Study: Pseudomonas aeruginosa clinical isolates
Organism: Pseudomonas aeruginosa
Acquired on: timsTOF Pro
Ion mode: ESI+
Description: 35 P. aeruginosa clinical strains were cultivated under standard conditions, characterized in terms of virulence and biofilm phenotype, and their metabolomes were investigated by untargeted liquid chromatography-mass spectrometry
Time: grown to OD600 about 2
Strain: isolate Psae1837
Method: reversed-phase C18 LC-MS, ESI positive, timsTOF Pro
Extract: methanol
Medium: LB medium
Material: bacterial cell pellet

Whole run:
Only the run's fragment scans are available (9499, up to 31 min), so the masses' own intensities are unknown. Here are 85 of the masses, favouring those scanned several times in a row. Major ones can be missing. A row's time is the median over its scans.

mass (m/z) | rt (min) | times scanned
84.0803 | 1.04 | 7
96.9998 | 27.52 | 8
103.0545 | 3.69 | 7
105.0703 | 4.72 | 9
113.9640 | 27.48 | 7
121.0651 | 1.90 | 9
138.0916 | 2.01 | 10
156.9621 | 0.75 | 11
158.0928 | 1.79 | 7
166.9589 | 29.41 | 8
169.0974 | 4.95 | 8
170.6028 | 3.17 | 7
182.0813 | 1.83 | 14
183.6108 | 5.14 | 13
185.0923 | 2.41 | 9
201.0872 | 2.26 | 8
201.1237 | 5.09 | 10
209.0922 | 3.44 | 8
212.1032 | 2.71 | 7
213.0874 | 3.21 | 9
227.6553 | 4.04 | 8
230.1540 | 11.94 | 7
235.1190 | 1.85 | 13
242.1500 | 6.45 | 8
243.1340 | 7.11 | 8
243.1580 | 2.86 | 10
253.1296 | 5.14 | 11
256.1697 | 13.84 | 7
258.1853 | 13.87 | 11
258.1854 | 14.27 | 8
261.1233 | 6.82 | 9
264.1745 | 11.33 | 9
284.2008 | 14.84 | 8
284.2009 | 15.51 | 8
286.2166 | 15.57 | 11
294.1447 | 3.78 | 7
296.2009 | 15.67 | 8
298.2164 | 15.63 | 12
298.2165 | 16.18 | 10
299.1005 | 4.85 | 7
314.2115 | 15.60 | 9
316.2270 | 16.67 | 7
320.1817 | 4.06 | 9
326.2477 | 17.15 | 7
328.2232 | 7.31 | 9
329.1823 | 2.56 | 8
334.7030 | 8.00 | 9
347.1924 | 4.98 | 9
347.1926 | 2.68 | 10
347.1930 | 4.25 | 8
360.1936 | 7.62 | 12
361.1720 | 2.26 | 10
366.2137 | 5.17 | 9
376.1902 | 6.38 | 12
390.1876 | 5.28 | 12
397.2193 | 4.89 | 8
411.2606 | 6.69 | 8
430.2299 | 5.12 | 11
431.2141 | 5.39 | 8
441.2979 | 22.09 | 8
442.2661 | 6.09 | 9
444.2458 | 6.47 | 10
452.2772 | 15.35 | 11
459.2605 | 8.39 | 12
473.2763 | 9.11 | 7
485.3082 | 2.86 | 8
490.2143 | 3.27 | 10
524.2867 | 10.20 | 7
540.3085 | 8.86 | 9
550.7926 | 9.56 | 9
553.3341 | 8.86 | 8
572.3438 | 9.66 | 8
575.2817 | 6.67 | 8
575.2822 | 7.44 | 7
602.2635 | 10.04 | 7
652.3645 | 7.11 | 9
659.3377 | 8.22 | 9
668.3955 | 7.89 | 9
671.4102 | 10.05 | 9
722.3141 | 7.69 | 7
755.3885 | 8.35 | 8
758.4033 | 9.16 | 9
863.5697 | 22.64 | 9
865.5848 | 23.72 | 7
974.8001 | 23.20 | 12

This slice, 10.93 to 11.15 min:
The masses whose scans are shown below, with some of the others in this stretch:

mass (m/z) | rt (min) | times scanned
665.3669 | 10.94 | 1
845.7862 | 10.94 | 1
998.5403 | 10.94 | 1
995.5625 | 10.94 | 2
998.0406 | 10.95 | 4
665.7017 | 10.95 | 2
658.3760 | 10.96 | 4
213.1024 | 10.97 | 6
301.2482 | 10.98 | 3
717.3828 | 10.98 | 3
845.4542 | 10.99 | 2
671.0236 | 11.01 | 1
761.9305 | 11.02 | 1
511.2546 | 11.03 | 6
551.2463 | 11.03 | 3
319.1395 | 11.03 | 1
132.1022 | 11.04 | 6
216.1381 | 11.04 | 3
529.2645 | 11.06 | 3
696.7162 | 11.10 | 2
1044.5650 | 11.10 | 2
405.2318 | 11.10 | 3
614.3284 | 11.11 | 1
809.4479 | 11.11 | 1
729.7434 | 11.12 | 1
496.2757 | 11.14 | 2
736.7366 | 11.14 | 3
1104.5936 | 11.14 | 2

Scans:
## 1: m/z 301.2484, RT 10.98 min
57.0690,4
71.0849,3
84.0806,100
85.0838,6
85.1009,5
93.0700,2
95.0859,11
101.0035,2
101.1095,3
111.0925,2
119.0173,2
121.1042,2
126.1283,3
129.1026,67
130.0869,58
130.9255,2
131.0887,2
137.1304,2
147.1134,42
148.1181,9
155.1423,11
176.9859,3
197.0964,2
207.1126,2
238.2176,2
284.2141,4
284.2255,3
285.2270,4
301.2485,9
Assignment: [M+H]+ of C16H32N2O3; best candidate, uncertain: Lys-C10:0, CCCCCCCCCC(=O)NC(CCCCN)C(=O)O.
Peaks: 301.2485 C16H33N2O3+ precursor; 155.1423 C10H19O+; 147.1134 C6H15N2O2+; 130.0869 C6H12NO2+; 129.1026 C6H13N2O+; 95.0859 C7H11+; 85.1009 C6H13+; 84.0806 C5H10N+
Chance of each structure for C16H32N2O3 [M+H]+: Lys-C10:0, CCCCCCCCCC(=O)NC(CCCCN)C(=O)O: 0.64; none of these: 0.36

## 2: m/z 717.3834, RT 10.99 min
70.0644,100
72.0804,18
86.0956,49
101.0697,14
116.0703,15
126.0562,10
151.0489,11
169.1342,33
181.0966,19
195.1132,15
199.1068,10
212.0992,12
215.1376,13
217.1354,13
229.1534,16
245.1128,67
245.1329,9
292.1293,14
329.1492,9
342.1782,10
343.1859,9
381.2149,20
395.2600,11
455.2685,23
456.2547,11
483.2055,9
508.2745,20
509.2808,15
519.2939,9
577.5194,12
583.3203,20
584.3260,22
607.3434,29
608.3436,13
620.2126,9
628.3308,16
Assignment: Small ions: 169.1342 C9H17N2O+, 116.0703 C5H10NO2+, 72.0804 C4H10N+.

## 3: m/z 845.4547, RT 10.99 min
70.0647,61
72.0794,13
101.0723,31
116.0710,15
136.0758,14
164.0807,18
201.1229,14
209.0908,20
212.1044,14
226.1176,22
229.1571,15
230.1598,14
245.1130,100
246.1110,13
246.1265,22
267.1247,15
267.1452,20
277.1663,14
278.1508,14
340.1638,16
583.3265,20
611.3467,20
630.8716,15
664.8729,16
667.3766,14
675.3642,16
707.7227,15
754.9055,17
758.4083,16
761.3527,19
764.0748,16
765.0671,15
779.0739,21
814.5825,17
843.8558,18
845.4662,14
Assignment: Small ions: 136.0758 C8H10NO+, 116.0710 C5H10NO2+, 70.0647 C4H8N+. Commonly read as 70.0647 (proline immonium), though other structures fit.

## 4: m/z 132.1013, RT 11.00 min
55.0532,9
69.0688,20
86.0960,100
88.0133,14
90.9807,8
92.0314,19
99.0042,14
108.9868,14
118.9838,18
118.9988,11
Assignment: The ion is C6H14NO2+. A better scan would help confirm this.

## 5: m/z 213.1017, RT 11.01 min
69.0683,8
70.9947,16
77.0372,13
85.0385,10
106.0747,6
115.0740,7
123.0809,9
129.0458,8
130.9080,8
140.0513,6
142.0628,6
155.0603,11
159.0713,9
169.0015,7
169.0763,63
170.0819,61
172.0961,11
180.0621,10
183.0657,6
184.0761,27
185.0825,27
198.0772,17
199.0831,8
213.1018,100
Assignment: Losses from the precursor: 3 H2O to 159.0713. Small ions: 170.0819 C8H12NO3+, 123.0809 C8H11O+.

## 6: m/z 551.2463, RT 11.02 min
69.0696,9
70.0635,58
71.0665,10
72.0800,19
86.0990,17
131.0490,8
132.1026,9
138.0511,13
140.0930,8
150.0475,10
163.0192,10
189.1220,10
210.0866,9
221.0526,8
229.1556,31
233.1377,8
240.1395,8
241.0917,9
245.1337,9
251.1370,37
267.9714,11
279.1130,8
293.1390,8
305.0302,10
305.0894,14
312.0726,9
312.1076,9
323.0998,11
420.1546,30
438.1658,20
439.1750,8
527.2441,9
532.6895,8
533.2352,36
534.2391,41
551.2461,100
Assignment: Losses from the precursor: H2O to 533.2352. Small ions: 140.0930 C5H10N5+, 132.1026 C6H14NO2+, 69.0696 C5H9+.

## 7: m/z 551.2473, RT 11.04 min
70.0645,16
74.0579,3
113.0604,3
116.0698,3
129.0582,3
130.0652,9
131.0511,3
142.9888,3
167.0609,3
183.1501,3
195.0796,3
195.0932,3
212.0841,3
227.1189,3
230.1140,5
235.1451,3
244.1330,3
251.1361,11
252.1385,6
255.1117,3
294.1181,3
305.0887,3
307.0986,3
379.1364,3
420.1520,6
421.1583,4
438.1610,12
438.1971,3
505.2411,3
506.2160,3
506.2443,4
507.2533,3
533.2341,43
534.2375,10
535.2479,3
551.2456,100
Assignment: Tentative composition C30H33F2N4O4+.
Peaks: 551.2456 C30H33F2N4O4+ precursor; 506.2443 C29H33FN3O4+ (loss of CFN); 505.2411 C29H31F2N4O2+ (loss of CH2O2); 438.1971 C28H25FN3O+; 379.1364 C21H17F2N4O+; 307.0986 C17H12FN4O+; 305.0887 C19H11F2N2+; 252.1385 C17H18NO+; 251.1361 C14H17F2N2+; 244.1330 C15H18NO2+; 230.1140 C9H16N3O4+; 195.0932 C10H12FN2O+; 183.1501 C10H19N2O+; 142.9888 C4FN2O3+; 131.0511 C6H8FO2+; 130.0652 C9H8N+; 113.0604 C6H9O2+; 70.0645 C4H8N+

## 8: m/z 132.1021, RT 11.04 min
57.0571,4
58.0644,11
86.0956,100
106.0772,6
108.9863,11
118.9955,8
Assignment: Likely Isoleucine, CCC(C)C(N)C(=O)O or a close isomer (C6H13NO2, [M+H]+). A better scan would help confirm this.
Peaks: 86.0956 C5H12N+ (loss of CH2O2); 58.0644 C3H8N+ (loss of C3H6O2)

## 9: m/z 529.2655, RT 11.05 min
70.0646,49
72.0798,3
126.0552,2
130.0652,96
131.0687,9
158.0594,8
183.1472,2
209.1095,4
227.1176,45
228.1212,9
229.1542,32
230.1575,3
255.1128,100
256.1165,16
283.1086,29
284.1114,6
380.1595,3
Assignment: Tentative composition C27H37N4O7+. Another ion of the same compound would help confirm this.
Peaks: 283.1086 C16H15N2O3+; 255.1128 C15H15N2O2+; 229.1542 C11H21N2O3+; 227.1176 C14H15N2O+; 158.0594 C10H8NO+; 130.0652 C9H8N+; 70.0646 C4H8N+

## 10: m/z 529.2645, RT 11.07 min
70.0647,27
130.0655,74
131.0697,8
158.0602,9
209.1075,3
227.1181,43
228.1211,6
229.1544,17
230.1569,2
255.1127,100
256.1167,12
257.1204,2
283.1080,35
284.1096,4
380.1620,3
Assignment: Tentative composition C27H37N4O7+. Another ion of the same compound would help confirm this.
Peaks: 283.1080 C16H15N2O3+; 255.1127 C15H15N2O2+; 229.1544 C11H21N2O3+; 227.1181 C14H15N2O+; 158.0602 C10H8NO+; 130.0655 C9H8N+; 70.0647 C4H8N+

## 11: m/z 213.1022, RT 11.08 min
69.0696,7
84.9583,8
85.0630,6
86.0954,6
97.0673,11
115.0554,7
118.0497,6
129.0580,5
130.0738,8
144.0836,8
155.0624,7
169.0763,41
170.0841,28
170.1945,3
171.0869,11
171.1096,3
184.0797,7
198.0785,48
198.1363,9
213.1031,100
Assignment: Likely formula C13H12N2O ([M+H]+, ion C13H13N2O+). A better scan would help confirm this.
Peaks: 213.1031 C13H13N2O+ precursor; 198.0785 C12H10N2O+•; 170.0841 C11H10N2+•; 169.0763 C11H9N2+ (loss of C2H4O); 115.0554 C9H7+ (loss of C4H6N2O); 69.0696 C5H9+
Chance of each structure for C13H12N2O [M+H]+: Harmine, COc1ccc2c(c1)[nH]c1c(C)nccc12: 0.23; 6-Methoxyharman, COc1ccc2[nH]c3c(C)nccc3c2c1: 0.09; none of these: 0.68

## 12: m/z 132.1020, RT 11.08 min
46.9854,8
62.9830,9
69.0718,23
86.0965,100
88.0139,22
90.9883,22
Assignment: Likely Isoleucine, CCC(C)C(N)C(=O)O or a close isomer (C6H13NO2, [M+H]+). A better scan would help confirm this.
Peaks: 86.0965 C5H12N+ (loss of CH2O2)

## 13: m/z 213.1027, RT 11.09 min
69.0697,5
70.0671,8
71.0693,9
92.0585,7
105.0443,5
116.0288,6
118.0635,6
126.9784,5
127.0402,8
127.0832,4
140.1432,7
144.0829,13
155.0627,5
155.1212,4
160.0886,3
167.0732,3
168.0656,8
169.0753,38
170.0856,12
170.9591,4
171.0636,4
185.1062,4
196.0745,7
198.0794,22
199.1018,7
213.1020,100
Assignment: Tentatively Harmine, COc1ccc2c(c1)[nH]c1c(C)nccc12 or a related isomer (C13H12N2O, [M+H]+).

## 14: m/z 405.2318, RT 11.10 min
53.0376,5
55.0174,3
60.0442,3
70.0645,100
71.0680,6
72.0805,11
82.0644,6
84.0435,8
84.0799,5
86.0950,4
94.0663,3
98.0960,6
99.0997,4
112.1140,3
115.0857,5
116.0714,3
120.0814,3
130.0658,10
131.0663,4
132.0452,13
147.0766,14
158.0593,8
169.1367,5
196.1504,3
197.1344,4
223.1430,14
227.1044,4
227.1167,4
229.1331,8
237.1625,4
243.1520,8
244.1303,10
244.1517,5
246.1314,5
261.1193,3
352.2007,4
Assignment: Small ions: 147.0766 C5H11N2O3+, 130.0658 C9H8N+, 98.0960 C6H12N+, 72.0805 C4H10N+, 70.0645 C4H8N+. Commonly read as 70.0645 (proline immonium), though other structures fit.

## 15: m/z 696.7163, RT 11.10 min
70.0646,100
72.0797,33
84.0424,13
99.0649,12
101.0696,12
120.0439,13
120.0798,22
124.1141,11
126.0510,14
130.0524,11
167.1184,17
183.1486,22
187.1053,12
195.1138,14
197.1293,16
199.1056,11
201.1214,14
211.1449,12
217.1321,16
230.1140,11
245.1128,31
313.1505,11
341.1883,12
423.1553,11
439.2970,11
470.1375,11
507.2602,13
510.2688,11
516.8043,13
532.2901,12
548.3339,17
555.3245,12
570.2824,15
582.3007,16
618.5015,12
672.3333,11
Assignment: Small ions: 167.1184 C9H15N2O+, 70.0646 C4H8N+. Commonly read as 70.0646 (proline immonium), though other structures fit.

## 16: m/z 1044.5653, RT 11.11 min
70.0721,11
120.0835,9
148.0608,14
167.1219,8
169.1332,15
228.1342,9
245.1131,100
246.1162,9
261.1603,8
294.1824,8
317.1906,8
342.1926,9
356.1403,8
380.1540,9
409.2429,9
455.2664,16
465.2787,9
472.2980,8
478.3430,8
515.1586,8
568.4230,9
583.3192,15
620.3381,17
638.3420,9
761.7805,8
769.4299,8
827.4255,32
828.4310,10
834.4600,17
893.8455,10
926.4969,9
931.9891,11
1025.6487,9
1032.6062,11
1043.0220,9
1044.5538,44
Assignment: Small ions: 148.0608 C5H10NO4+.

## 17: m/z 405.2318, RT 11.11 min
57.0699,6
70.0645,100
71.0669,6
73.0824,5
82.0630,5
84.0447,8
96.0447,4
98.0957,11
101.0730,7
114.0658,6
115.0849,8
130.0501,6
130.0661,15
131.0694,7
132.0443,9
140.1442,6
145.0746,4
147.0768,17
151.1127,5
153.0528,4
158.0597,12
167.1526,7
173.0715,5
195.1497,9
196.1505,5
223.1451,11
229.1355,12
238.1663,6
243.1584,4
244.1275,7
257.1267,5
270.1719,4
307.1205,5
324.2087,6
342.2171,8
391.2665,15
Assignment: Small ions: 151.1127 C10H15O+, 147.0768 C5H11N2O3+, 140.1442 C9H18N+, 130.0501 C5H8NO3+, 114.0658 C4H8N3O+, 84.0447 C4H6NO+, 57.0699 C4H9+.

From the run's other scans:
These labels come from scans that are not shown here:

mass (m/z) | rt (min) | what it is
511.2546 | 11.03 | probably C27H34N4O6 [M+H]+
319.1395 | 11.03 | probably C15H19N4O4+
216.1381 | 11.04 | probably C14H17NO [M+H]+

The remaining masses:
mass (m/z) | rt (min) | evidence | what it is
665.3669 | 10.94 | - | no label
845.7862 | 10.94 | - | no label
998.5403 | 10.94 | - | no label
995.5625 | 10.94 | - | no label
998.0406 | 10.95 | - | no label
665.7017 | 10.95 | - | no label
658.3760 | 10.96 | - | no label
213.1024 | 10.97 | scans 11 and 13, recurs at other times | tentatively Harmine or an isomer, C13H12N2O [M+H]+ (perhaps background, or a peak's tail)
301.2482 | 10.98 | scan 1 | tentatively Lys-C10:0, C16H32N2O3 [M+H]+
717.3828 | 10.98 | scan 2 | no label
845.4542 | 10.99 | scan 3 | no label
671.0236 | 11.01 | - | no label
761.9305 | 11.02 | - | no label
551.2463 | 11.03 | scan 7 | tentatively C30H33F2N4O4+
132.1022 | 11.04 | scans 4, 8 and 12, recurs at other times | likely Isoleucine or an isomer, C6H13NO2 [M+H]+ (perhaps background, or a peak's tail)
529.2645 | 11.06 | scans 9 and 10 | tentatively C27H37N4O7+
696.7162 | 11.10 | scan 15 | no label
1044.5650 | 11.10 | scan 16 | no label
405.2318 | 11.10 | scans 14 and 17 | no label
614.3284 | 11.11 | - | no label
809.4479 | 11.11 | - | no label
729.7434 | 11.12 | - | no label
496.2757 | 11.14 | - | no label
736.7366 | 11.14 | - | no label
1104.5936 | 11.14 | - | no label